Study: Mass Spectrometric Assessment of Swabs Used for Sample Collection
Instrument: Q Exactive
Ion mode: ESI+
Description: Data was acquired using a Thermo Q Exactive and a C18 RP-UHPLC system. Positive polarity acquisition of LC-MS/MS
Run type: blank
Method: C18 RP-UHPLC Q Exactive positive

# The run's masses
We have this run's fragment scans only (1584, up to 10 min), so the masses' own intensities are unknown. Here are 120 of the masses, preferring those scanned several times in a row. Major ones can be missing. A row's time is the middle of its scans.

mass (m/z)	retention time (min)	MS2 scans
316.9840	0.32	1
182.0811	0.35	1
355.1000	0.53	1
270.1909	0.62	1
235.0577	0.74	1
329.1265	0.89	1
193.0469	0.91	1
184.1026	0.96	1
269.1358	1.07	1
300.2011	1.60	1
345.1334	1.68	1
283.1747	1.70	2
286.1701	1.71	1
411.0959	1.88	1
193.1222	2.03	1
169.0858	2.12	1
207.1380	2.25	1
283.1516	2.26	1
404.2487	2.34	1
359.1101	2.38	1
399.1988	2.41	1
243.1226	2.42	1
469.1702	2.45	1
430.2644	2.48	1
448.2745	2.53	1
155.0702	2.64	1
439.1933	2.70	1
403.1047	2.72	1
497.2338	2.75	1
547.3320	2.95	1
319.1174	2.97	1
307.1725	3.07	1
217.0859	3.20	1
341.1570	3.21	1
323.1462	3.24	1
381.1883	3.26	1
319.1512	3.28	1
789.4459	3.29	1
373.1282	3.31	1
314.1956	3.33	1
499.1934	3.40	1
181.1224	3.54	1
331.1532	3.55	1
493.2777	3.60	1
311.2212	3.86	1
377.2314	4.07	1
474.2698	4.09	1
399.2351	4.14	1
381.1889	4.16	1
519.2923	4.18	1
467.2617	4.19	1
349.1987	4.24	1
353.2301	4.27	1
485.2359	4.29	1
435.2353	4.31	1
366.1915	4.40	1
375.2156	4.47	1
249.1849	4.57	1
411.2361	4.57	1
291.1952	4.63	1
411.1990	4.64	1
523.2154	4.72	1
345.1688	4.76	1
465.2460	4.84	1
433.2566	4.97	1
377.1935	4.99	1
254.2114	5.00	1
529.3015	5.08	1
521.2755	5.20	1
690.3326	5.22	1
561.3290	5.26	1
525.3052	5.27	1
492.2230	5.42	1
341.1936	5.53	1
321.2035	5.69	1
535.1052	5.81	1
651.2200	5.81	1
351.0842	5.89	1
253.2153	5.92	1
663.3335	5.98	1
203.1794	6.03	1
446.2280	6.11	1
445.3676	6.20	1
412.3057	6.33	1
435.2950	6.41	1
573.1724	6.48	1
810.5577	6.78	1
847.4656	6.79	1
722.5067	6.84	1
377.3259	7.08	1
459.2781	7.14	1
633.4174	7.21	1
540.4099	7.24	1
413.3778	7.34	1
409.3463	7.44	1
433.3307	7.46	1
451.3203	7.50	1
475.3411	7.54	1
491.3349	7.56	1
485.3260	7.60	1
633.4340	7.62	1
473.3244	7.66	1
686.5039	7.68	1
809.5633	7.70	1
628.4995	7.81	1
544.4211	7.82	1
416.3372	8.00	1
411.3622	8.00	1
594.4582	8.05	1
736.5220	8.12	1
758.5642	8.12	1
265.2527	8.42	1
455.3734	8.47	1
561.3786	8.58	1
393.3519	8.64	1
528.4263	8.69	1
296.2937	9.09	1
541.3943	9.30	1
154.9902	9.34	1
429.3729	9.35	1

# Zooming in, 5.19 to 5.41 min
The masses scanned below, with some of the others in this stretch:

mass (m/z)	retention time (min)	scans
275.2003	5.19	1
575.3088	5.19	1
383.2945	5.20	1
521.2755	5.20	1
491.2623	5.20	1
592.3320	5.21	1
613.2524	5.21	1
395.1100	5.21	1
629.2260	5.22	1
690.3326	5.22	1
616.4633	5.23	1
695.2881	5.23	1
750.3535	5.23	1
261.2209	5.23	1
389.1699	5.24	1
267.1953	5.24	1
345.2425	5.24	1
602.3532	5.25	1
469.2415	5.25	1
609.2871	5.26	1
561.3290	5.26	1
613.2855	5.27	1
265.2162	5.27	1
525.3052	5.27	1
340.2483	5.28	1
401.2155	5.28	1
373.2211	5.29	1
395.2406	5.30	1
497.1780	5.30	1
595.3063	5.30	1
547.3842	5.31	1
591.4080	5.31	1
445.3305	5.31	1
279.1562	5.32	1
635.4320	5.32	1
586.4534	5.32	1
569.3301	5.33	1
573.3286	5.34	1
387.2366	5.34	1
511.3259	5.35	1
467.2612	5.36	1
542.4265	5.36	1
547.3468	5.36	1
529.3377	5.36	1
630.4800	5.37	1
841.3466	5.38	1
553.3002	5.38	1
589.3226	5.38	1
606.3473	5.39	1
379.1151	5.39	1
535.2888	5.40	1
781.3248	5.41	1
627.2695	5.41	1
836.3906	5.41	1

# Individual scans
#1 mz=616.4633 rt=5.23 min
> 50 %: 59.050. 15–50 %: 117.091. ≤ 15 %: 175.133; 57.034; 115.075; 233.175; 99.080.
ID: Likely PPG (10), CC(O)COC(C)COC(C)COC(C)COC(C)COC(C)COC(C)COC(C)COC(C)COC(C)CO (C30H62O11, [M+NH4]+). Class: Organooxygen compounds.
Chance of each structure for C30H62O11 [M+NH4]+:
  PPG (10), CC(O)COC(C)COC(C)COC(C)COC(C)COC(C)COC(C)COC(C)COC(C)COC(C)CO, p=0.81
  CC(O)COC(C)COC(C)COC(C)COC(C)COCC(C)OCC(C)OCC(C)OCC(C)OCC(C)O, p=0.06
  none of these, p=0.13
Annotated peaks:
  57.034 C3H5O+
  59.050 C3H7O+
  115.075 C6H11O2+
  117.091 C6H13O2+
  175.133 C9H19O3+
  233.175 C12H25O4+

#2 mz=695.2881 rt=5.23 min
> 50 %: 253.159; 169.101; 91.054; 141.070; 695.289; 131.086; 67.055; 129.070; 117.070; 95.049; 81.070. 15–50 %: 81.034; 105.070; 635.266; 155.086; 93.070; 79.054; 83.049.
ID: Likely formula C32H48O15 ([M+Na]+, ion C32H48NaO15+). Another ion of the same compound would help confirm this.
Annotated peaks:
  67.055 C5H7+
  79.054 C6H7+
  81.034 C5H5O+
  81.070 C6H9+
  83.049 C5H7O+
  91.054 C7H7+
  93.070 C7H9+
  95.049 C6H7O+
  105.070 C8H9+
  117.070 C9H9+
  129.070 C10H9+
  131.086 C10H11+
  141.070 C11H9+
  155.086 C12H11+
  169.101 C13H13+
  253.159 C18H21O+
  635.266 C30H44NaO13+ (loss of C2H4O2)
  695.289 C32H48NaO15+ precursor

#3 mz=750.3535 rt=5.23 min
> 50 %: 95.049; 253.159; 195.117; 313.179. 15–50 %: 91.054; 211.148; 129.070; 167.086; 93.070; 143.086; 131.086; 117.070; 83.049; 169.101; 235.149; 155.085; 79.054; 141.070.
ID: Likely formula C34H52O17 ([M+NH4]+, ion C34H56NO17+).
Annotated peaks:
  79.054 C6H7+
  83.049 C5H7O+
  91.054 C7H7+
  93.070 C7H9+
  95.049 C6H7O+
  117.070 C9H9+
  129.070 C10H9+
  131.086 C10H11+
  141.070 C11H9+
  143.086 C11H11+
  155.085 C12H11+
  167.086 C13H11+
  169.101 C13H13+
  195.117 C15H15+
  211.148 C16H19+
  253.159 C18H21O+
  313.179 C20H25O3+

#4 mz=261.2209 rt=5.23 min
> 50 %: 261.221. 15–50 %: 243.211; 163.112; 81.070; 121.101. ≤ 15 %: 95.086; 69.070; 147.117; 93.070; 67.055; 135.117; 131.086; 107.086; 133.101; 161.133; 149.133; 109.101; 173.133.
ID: Ion formula C18H29O+; adduct and structure open.
Annotated peaks:
  67.055 C5H7+
  69.070 C5H9+
  81.070 C6H9+
  93.070 C7H9+
  95.086 C7H11+
  107.086 C8H11+
  109.101 C8H13+
  121.101 C9H13+
  131.086 C10H11+
  133.101 C10H13+
  135.117 C10H15+
  147.117 C11H15+
  149.133 C11H17+
  161.133 C12H17+
  163.112 C11H15O+ (loss of C7H14)
  173.133 C13H17+ (loss of C5H12O)
  243.211 C18H27+ (loss of H2O)
  261.221 C18H29O+ precursor

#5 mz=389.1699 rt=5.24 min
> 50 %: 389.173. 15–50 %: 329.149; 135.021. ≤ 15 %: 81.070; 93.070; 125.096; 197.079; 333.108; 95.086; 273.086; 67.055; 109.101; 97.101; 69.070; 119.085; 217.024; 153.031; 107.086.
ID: Neutral losses: C4H8 to 333.108, C2H4O2 to 329.149. By mass alone: 119.085 C9H11+, 109.101 C8H13+, 107.086 C8H11+, 97.101 C7H13+, 95.086 C7H11+, 93.070 C7H9+, 81.070 C6H9+, 69.070 C5H9+, 67.055 C5H7+. Ranked ion formulas (unconfirmed): C16H31NaO7P+ 0.09.

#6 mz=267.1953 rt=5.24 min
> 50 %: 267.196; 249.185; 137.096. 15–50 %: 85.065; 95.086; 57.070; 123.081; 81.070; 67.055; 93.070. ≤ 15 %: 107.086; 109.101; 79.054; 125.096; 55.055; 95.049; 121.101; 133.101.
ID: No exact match. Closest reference: FA 18:3;O ([M+H]+ 295.2268), shifted by -28.0313 (-C2H4). (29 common, 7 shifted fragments) So [M+H]+ of C16H26O3. Likely change: C2H4 fewer (chain two carbons shorter). Treat the relationship as a lead only.
Annotated peaks:
  55.055 C4H7+
  57.070 C4H9+
  67.055 C5H7+
  79.054 C6H7+
  81.070 C6H9+
  85.065 C5H9O+
  93.070 C7H9+
  95.049 C6H7O+
  95.086 C7H11+
  107.086 C8H11+
  109.101 C8H13+
  121.101 C9H13+
  123.081 C8H11O+
  125.096 C8H13O+
  133.101 C10H13+
  137.096 C9H13O+
  249.185 C16H25O2+ (loss of H2O)
  267.196 C16H27O3+ precursor

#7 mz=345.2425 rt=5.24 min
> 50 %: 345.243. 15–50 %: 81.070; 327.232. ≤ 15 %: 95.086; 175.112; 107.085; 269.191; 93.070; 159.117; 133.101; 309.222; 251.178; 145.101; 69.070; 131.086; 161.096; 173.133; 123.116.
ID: Ion formula C22H33O3+; adduct and structure open. Class: Steroids and steroid derivatives.
Chance of each structure for C22H32O3 [M+H]+:
  CC(C=O)C1CCC2C3C(=O)C=C4CC(O)CCC4(C)C3CCC12C (in silico), p=0.08
  CC(C=O)C1CCC2C3=CC=C4CC(O)(O)CCC4(C)C3CCC21C, p=0.03
  CC(C=O)C1CCC2C3=CC=C4CCCC(O)(O)C4(C)C3CCC21C, p=0.03
  none of these, p=0.86
Annotated peaks:
  69.070 C5H9+
  81.070 C6H9+
  93.070 C7H9+
  95.086 C7H11+
  107.085 C8H11+
  123.116 C9H15+
  131.086 C10H11+
  133.101 C10H13+
  145.101 C11H13+
  159.117 C12H15+
  161.096 C11H13O+
  173.133 C13H17+
  175.112 C12H15O+
  251.178 C19H23+
  269.191 C19H25O+ (loss of C3H8O2)
  309.222 C22H29O+ (loss of 2 H2O)
  327.232 C22H31O2+ (loss of H2O)
  345.243 C22H33O3+ precursor

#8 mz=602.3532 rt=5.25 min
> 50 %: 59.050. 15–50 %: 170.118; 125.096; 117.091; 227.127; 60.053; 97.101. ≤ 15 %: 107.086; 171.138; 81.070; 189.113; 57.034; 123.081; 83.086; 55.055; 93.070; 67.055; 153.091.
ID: Ion formula probably C30H52NO11+.
Annotated peaks:
  55.055 C4H7+
  57.034 C3H5O+
  59.050 C3H7O+
  67.055 C5H7+
  81.070 C6H9+
  83.086 C6H11+
  93.070 C7H9+
  97.101 C7H13+
  107.086 C8H11+
  117.091 C6H13O2+
  123.081 C8H11O+
  125.096 C8H13O+
  153.091 C9H13O2+
  170.118 C9H16NO2+
  171.138 C10H19O2+
  189.113 C9H17O4+
  227.127 C12H19O4+

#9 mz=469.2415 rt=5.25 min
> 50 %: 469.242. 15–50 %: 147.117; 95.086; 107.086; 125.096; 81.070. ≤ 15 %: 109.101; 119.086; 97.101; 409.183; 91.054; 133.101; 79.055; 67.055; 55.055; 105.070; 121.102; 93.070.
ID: Likely formula C22H38O9 ([M+Na]+, ion C22H38NaO9+). This scan alone may not settle the call.
Annotated peaks:
  55.055 C4H7+
  67.055 C5H7+
  79.055 C6H7+
  81.070 C6H9+
  91.054 C7H7+
  93.070 C7H9+
  95.086 C7H11+
  97.101 C7H13+
  105.070 C8H9+
  107.086 C8H11+
  109.101 C8H13+
  119.086 C9H11+
  121.102 C9H13+
  125.096 C8H13O+
  133.101 C10H13+
  147.117 C11H15+
  409.183 C19H30NaO8+ (loss of C3H8O)
  469.242 C22H38NaO9+ precursor

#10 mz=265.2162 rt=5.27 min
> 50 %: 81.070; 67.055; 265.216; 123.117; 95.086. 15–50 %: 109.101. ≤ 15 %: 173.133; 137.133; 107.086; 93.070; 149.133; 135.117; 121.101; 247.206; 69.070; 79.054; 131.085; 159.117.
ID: Ion formula C17H29O2+; adduct and structure open.
Annotated peaks:
  67.055 C5H7+
  69.070 C5H9+
  79.054 C6H7+
  81.070 C6H9+
  93.070 C7H9+
  95.086 C7H11+
  107.086 C8H11+
  109.101 C8H13+
  121.101 C9H13+
  123.117 C9H15+
  131.085 C10H11+
  135.117 C10H15+
  137.133 C10H17+
  149.133 C11H17+
  247.206 C17H27O+ (loss of H2O)
  265.216 C17H29O2+ precursor

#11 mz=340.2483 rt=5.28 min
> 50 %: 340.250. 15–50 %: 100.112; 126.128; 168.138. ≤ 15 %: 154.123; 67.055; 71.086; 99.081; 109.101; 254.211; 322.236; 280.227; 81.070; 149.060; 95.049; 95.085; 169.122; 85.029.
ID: Ion formula C19H34NO4+; adduct and structure open.
Annotated peaks:
  67.055 C5H7+
  71.086 C5H11+
  81.070 C6H9+
  85.029 C4H5O2+
  95.049 C6H7O+
  95.085 C7H11+
  99.081 C6H11O+
  100.112 C6H14N+
  109.101 C8H13+
  126.128 C8H16N+
  149.060 C9H9O2+
  154.123 C9H16NO+
  168.138 C10H18NO+
  169.122 C10H17O2+
  254.211 C15H28NO2+ (loss of C4H6O2)
  280.227 C17H30NO2+ (loss of C2H4O2)
  322.236 C19H32NO3+ (loss of H2O)
  340.250 C19H34NO4+ precursor

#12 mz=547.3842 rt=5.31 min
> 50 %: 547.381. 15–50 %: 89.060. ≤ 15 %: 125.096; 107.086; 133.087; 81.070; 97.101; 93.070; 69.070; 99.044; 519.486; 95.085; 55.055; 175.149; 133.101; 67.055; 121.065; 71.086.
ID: Ion formula probably C27H56NaO9+. Another ion of the same compound would help confirm this.
Annotated peaks:
  55.055 C4H7+
  67.055 C5H7+
  69.070 C5H9+
  71.086 C5H11+
  81.070 C6H9+
  89.060 C4H9O2+
  93.070 C7H9+
  95.085 C7H11+
  97.101 C7H13+
  99.044 C5H7O2+
  107.086 C8H11+
  121.065 C8H9O+
  125.096 C8H13O+
  133.087 C6H13O3+
  133.101 C10H13+
  175.149 C13H19+
  547.381 C27H56NaO9+ precursor

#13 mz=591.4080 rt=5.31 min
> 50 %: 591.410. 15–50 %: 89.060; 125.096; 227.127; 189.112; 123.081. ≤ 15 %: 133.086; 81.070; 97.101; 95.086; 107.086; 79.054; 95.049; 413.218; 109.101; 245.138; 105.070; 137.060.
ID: [M+Na]+ of C29H60O10; a weak lead is CCCCCCCCCCCOCCOCCOCCOCCOCCOCCOCCOCCOCCO or something close to it. Another ion of the same compound would help confirm this.
Annotated peaks:
  79.054 C6H7+
  81.070 C6H9+
  89.060 C4H9O2+
  95.049 C6H7O+
  95.086 C7H11+
  97.101 C7H13+
  105.070 C8H9+
  107.086 C8H11+
  109.101 C8H13+
  123.081 C8H11O+
  125.096 C8H13O+
  133.086 C6H13O3+
  137.060 C8H9O2+
  189.112 C9H17O4+
  227.127 C12H19O4+
  245.138 C12H21O5+
  591.410 C29H60NaO10+ precursor

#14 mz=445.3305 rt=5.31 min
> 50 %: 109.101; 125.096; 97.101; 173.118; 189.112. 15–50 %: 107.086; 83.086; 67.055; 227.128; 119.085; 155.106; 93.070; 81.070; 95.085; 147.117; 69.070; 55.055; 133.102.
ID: Ion formula C28H45O4+; adduct and structure open.
Annotated peaks:
  55.055 C4H7+
  67.055 C5H7+
  69.070 C5H9+
  81.070 C6H9+
  83.086 C6H11+
  93.070 C7H9+
  95.085 C7H11+
  97.101 C7H13+
  107.086 C8H11+
  109.101 C8H13+
  119.085 C9H11+
  125.096 C8H13O+
  133.102 C10H13+
  147.117 C11H15+
  155.106 C9H15O2+
  173.118 C9H17O3+
  189.112 C9H17O4+
  227.128 C12H19O4+

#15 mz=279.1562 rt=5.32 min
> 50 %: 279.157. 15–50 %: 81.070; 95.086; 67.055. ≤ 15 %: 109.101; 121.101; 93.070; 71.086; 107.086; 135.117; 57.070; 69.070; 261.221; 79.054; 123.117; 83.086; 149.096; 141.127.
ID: Ion formula probably C14H24NaO4+.
Annotated peaks:
  57.070 C4H9+
  67.055 C5H7+
  69.070 C5H9+
  71.086 C5H11+
  79.054 C6H7+
  81.070 C6H9+
  83.086 C6H11+
  93.070 C7H9+
  95.086 C7H11+
  107.086 C8H11+
  109.101 C8H13+
  121.101 C9H13+
  123.117 C9H15+
  135.117 C10H15+
  141.127 C9H17O+
  149.096 C10H13O+
  279.157 C14H24NaO4+ precursor

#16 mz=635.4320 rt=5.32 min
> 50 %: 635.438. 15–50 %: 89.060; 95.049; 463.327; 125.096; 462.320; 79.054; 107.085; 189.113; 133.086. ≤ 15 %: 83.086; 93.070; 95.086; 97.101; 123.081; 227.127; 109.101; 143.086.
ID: Likely formula C31H64O11 ([M+Na]+, ion C31H64NaO11+). Another ion of the same compound would help confirm this.
Annotated peaks:
  79.054 C6H7+
  83.086 C6H11+
  89.060 C4H9O2+
  93.070 C7H9+
  95.049 C6H7O+
  95.086 C7H11+
  97.101 C7H13+
  107.085 C8H11+
  109.101 C8H13+
  123.081 C8H11O+
  125.096 C8H13O+
  133.086 C6H13O3+
  143.086 C11H11+
  189.113 C9H17O4+
  227.127 C12H19O4+
  463.327 C24H47O8+
  635.438 C31H64NaO11+ precursor

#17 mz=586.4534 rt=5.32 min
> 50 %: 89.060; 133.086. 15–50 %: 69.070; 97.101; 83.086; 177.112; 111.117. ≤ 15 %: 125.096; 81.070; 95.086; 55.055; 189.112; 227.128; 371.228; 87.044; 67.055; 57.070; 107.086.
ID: Appears at about the same time as scan 13, and the two masses fit one molecule, C29H60O10, as [M+Na]+ there and [M+NH4]+ here. So this ion is probably C29H64NO10+.
Chance of each structure for C29H60O10 [M+NH4]+:
  CCCCCCCCCCCC(O)COCCOCCOCCOCCOCCOCCOCCOCCO (in silico), p=0.11
  CCCCCCCCCCCOCCOCCOCCOCCOCCOCCOCCOCCOCCO, p=0.05
  none of these, p=0.84
Annotated peaks:
  55.055 C4H7+
  57.070 C4H9+
  67.055 C5H7+
  69.070 C5H9+
  81.070 C6H9+
  83.086 C6H11+
  87.044 C4H7O2+
  89.060 C4H9O2+
  95.086 C7H11+
  97.101 C7H13+
  107.086 C8H11+
  111.117 C8H15+
  125.096 C8H13O+
  133.086 C6H13O3+
  177.112 C8H17O4+
  189.112 C9H17O4+
  227.128 C12H19O4+
  371.228 C16H35O9+

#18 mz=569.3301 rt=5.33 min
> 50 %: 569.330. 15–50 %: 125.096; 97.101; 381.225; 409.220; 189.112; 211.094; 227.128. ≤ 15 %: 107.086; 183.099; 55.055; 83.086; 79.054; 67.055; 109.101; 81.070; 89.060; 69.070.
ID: Ion formula probably C28H50NaO10+.
Annotated peaks:
  55.055 C4H7+
  67.055 C5H7+
  69.070 C5H9+
  79.054 C6H7+
  81.070 C6H9+
  83.086 C6H11+
  89.060 C4H9O2+
  97.101 C7H13+
  107.086 C8H11+
  109.101 C8H13+
  125.096 C8H13O+
  183.099 C8H16NaO3+
  189.112 C9H17O4+
  211.094 C9H16NaO4+
  227.128 C12H19O4+
  381.225 C19H34NaO6+
  409.220 C20H34NaO7+
  569.330 C28H50NaO10+ precursor

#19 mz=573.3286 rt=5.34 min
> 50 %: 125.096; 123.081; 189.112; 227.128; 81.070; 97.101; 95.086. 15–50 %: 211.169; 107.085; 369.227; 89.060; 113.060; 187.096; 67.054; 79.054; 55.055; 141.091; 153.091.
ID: By mass alone: 141.091 C8H13O2+, 125.096 C8H13O+, 123.081 C8H11O+, 113.060 C6H9O2+, 107.085 C8H11+, 97.101 C7H13+, 95.086 C7H11+, 89.060 C4H9O2+, 81.070 C6H9+, 79.054 C6H7+, 67.054 C5H7+, 55.055 C4H7+. Ranked ion formulas (unconfirmed): C29H49O11+ 0.18.

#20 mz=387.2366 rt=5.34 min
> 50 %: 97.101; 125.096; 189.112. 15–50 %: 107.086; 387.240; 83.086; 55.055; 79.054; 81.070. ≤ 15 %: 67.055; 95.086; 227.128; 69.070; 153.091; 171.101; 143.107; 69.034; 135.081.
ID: Ion formula C20H35O7+; adduct and structure open.
Annotated peaks:
  55.055 C4H7+
  67.055 C5H7+
  69.034 C4H5O+
  69.070 C5H9+
  79.054 C6H7+
  81.070 C6H9+
  83.086 C6H11+
  95.086 C7H11+
  97.101 C7H13+
  107.086 C8H11+
  125.096 C8H13O+
  135.081 C9H11O+
  143.107 C8H15O2+
  153.091 C9H13O2+
  171.101 C9H15O3+
  189.112 C9H17O4+
  227.128 C12H19O4+
  387.240 C20H35O7+ precursor

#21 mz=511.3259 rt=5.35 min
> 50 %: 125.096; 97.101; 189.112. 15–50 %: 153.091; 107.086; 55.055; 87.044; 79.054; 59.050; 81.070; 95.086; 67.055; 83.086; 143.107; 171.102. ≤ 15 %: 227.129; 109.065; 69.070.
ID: Likely formula C28H46O8 ([M+H]+, ion C28H47O8+).
Annotated peaks:
  55.055 C4H7+
  59.050 C3H7O+
  67.055 C5H7+
  69.070 C5H9+
  79.054 C6H7+
  81.070 C6H9+
  83.086 C6H11+
  87.044 C4H7O2+
  95.086 C7H11+
  97.101 C7H13+
  107.086 C8H11+
  109.065 C7H9O+
  125.096 C8H13O+
  143.107 C8H15O2+
  153.091 C9H13O2+
  171.102 C9H15O3+
  189.112 C9H17O4+
  227.129 C12H19O4+

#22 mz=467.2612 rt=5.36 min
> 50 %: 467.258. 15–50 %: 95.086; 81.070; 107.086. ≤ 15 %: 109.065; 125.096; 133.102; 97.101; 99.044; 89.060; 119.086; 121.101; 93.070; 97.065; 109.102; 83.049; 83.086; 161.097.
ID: By mass alone: 133.102 C10H13+, 125.096 C8H13O+, 121.101 C9H13+, 119.086 C9H11+, 109.102 C8H13+, 109.065 C7H9O+, 107.086 C8H11+, 99.044 C5H7O2+, 97.101 C7H13+, 97.065 C6H9O+, 95.086 C7H11+, 93.070 C7H9+, 89.060 C4H9O2+, 83.086 C6H11+, 83.049 C5H7O+, 81.070 C6H9+.

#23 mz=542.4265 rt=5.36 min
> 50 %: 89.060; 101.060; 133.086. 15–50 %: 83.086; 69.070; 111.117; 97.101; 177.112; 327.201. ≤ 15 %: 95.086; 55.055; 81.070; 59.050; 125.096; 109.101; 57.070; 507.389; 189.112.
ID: [M+NH4]+ of C27H56O9; a weak lead is CCCCCCCCCCCOCCOCCOCCOCCOCCOCCOCCOCCO or something close to it. This scan alone may not settle the call.
Chance of each structure for C27H56O9 [M+NH4]+:
  CCCCCCCCCCCOCCOCCOCCOCCOCCOCCOCCOCCO, p=0.37
  none of these, p=0.63
Annotated peaks:
  55.055 C4H7+
  57.070 C4H9+
  59.050 C3H7O+
  69.070 C5H9+
  81.070 C6H9+
  83.086 C6H11+
  89.060 C4H9O2+
  95.086 C7H11+
  97.101 C7H13+
  101.060 C5H9O2+
  109.101 C8H13+
  111.117 C8H15+
  125.096 C8H13O+
  133.086 C6H13O3+
  177.112 C8H17O4+
  189.112 C9H17O4+
  327.201 C14H31O8+
  507.389 C27H55O8+ (loss of H2O + NH3)

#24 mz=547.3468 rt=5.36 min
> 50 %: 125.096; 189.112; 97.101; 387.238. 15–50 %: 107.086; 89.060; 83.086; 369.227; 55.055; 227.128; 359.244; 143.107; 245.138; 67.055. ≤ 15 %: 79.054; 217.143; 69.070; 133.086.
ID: Likely formula C28H50O10 ([M+H]+, ion C28H51O10+).
Annotated peaks:
  55.055 C4H7+
  67.055 C5H7+
  69.070 C5H9+
  79.054 C6H7+
  83.086 C6H11+
  89.060 C4H9O2+
  97.101 C7H13+
  107.086 C8H11+
  125.096 C8H13O+
  133.086 C6H13O3+
  143.107 C8H15O2+
  189.112 C9H17O4+
  217.143 C11H21O4+
  227.128 C12H19O4+
  245.138 C12H21O5+
  359.244 C19H35O6+
  369.227 C20H33O6+
  387.238 C20H35O7+

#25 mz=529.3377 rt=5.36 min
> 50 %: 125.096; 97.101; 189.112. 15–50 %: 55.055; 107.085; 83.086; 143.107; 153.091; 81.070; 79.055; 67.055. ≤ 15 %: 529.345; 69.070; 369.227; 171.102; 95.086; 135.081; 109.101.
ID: Comes out with scan 24, and the two masses fit one molecule, C28H50O10, as [M+H]+ there and [M+H-H2O]+ here. The ion is then C28H49O9+.
Annotated peaks:
  55.055 C4H7+
  67.055 C5H7+
  69.070 C5H9+
  79.055 C6H7+
  81.070 C6H9+
  83.086 C6H11+
  95.086 C7H11+
  97.101 C7H13+
  107.085 C8H11+
  109.101 C8H13+
  125.096 C8H13O+
  135.081 C9H11O+
  143.107 C8H15O2+
  153.091 C9H13O2+
  171.102 C9H15O3+
  189.112 C9H17O4+
  369.227 C20H33O6+

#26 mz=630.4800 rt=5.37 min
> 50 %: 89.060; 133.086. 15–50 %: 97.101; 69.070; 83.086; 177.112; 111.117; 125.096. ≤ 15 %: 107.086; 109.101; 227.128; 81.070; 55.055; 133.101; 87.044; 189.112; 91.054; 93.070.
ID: Likely formula C31H64O11 ([M+NH4]+, ion C31H68NO11+).
Chance of each structure for C31H64O11 [M+NH4]+:
  CCCCCCCCCCCC(O)COCCOCCOCCOCCOCCOCCOCCOCCOCCO (in silico), p=0.07
  CCCCCCCCCCCOCCOCCOCCOCCOCCOCCOCCOCCOCCOCCO, p=0.03
  none of these, p=0.90
Annotated peaks:
  55.055 C4H7+
  69.070 C5H9+
  81.070 C6H9+
  83.086 C6H11+
  87.044 C4H7O2+
  89.060 C4H9O2+
  91.054 C7H7+
  93.070 C7H9+
  97.101 C7H13+
  107.086 C8H11+
  109.101 C8H13+
  111.117 C8H15+
  125.096 C8H13O+
  133.086 C6H13O3+
  133.101 C10H13+
  177.112 C8H17O4+
  189.112 C9H17O4+
  227.128 C12H19O4+

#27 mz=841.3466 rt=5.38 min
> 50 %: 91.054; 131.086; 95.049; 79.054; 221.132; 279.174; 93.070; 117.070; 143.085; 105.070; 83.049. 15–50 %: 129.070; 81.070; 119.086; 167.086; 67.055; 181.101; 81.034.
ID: By mass alone: 143.085 C11H11+, 131.086 C10H11+, 129.070 C10H9+, 119.086 C9H11+, 117.070 C9H9+, 105.070 C8H9+, 95.049 C6H7O+, 93.070 C7H9+, 91.054 C7H7+, 83.049 C5H7O+, 81.070 C6H9+, 81.034 C5H5O+, 79.054 C6H7+, 67.055 C5H7+.

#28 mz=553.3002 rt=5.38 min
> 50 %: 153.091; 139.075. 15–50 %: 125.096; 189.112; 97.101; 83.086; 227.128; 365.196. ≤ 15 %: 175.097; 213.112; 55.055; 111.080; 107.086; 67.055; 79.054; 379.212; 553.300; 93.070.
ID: Ion formula probably C29H45O10+. Another ion of the same compound would help confirm this.
Annotated peaks:
  55.055 C4H7+
  67.055 C5H7+
  79.054 C6H7+
  83.086 C6H11+
  93.070 C7H9+
  97.101 C7H13+
  107.086 C8H11+
  111.080 C7H11O+
  125.096 C8H13O+
  139.075 C8H11O2+
  153.091 C9H13O2+
  175.097 C8H15O4+
  189.112 C9H17O4+
  213.112 C11H17O4+
  227.128 C12H19O4+
  365.196 C20H29O6+
  379.212 C21H31O6+
  553.300 C29H45O10+ precursor

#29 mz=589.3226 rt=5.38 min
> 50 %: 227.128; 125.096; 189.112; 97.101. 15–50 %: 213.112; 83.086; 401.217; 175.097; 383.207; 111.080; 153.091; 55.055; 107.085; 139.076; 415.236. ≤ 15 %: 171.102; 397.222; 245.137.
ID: Ion formula probably C29H49O12+.
Annotated peaks:
  55.055 C4H7+
  83.086 C6H11+
  97.101 C7H13+
  107.085 C8H11+
  111.080 C7H11O+
  125.096 C8H13O+
  139.076 C8H11O2+
  153.091 C9H13O2+
  171.102 C9H15O3+
  175.097 C8H15O4+
  189.112 C9H17O4+
  213.112 C11H17O4+
  227.128 C12H19O4+
  383.207 C20H31O7+
  397.222 C21H33O7+
  401.217 C20H33O8+

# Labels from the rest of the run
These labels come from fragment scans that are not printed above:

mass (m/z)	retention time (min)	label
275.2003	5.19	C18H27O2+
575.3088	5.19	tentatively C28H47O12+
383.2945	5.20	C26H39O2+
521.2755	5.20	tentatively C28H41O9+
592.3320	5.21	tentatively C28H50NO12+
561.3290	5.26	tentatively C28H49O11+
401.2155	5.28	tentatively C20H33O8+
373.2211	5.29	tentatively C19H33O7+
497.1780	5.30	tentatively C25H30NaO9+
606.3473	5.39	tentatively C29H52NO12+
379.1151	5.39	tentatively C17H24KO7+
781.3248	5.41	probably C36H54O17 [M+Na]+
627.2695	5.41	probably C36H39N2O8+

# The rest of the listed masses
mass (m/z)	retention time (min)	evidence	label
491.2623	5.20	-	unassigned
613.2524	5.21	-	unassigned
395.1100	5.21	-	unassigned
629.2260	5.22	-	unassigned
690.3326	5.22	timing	probably [M+NH4]+ of the molecule that gives 695.2881 (C32H48O15)
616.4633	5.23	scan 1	likely PPG (10), C30H62O11 [M+NH4]+, usually a lab contaminant
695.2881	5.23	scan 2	probably C32H48O15 [M+Na]+
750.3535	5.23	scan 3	probably C34H52O17 [M+NH4]+
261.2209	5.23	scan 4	C18H29O+
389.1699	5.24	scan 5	unassigned
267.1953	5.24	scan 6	probably C16H26O3 [M+H]+
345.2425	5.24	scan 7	C22H33O3+
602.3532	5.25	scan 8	tentatively C30H52NO11+
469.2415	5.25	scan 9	probably C22H38O9 [M+Na]+
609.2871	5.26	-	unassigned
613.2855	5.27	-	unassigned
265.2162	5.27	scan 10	C17H29O2+
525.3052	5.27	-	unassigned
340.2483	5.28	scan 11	C19H34NO4+
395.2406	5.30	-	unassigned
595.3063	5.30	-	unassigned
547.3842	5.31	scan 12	tentatively C27H56NaO9+
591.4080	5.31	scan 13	tentatively CCCCCCCCCCCOCCOCCOCCOCCOCCOCCOCCOCCOCCO or an isomer, C29H60O10 [M+Na]+, usually a lab contaminant
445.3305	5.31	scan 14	C28H45O4+
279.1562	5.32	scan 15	tentatively C14H24NaO4+
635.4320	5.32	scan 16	probably C31H64O11 [M+Na]+
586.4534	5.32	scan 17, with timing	probably [M+NH4]+ of the molecule that gives 591.4080 (tentatively CCCCCCCCCCCOCCOCCOCCOCCOCCOCCOCCOCCOCCO or an isomer), usually a lab contaminant
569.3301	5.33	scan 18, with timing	probably [M+Na]+ of the molecule that gives 547.3468 (C28H50O10)
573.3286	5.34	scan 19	unassigned
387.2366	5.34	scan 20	C20H35O7+
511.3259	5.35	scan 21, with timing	probably [M+H-2H2O]+ of the molecule that gives 547.3468 (C28H50O10)
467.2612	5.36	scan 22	unassigned
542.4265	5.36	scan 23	tentatively CCCCCCCCCCCOCCOCCOCCOCCOCCOCCOCCOCCO or an isomer, C27H56O9 [M+NH4]+, usually a lab contaminant
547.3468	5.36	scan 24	probably C28H50O10 [M+H]+
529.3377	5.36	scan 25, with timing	probably [M+H-H2O]+ of the molecule that gives 547.3468 (C28H50O10)
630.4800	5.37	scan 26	probably C31H64O11 [M+NH4]+, in a PEG-type series, so probably a contaminant
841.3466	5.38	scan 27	unassigned
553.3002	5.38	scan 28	tentatively C29H45O10+
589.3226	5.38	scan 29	tentatively C29H49O12+
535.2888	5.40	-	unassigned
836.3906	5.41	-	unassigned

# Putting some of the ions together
- At 5.23 min, 2 masses probably come from one molecule, C32H48O15: 695.2881 [M+Na]+ and 690.3326 [M+NH4]+.
- At 5.31 min, 2 masses probably come from one molecule, tentatively CCCCCCCCCCCOCCOCCOCCOCCOCCOCCOCCOCCOCCO or an isomer (C29H60O10), usually a lab contaminant: 591.4080 [M+Na]+ and 586.4534 [M+NH4]+.
- At 5.36 min, 4 masses probably come from one molecule, C28H50O10: 547.3468 [M+H]+, 569.3301 [M+Na]+, 529.3377 [M+H-H2O]+ and 511.3259 [M+H-2H2O]+.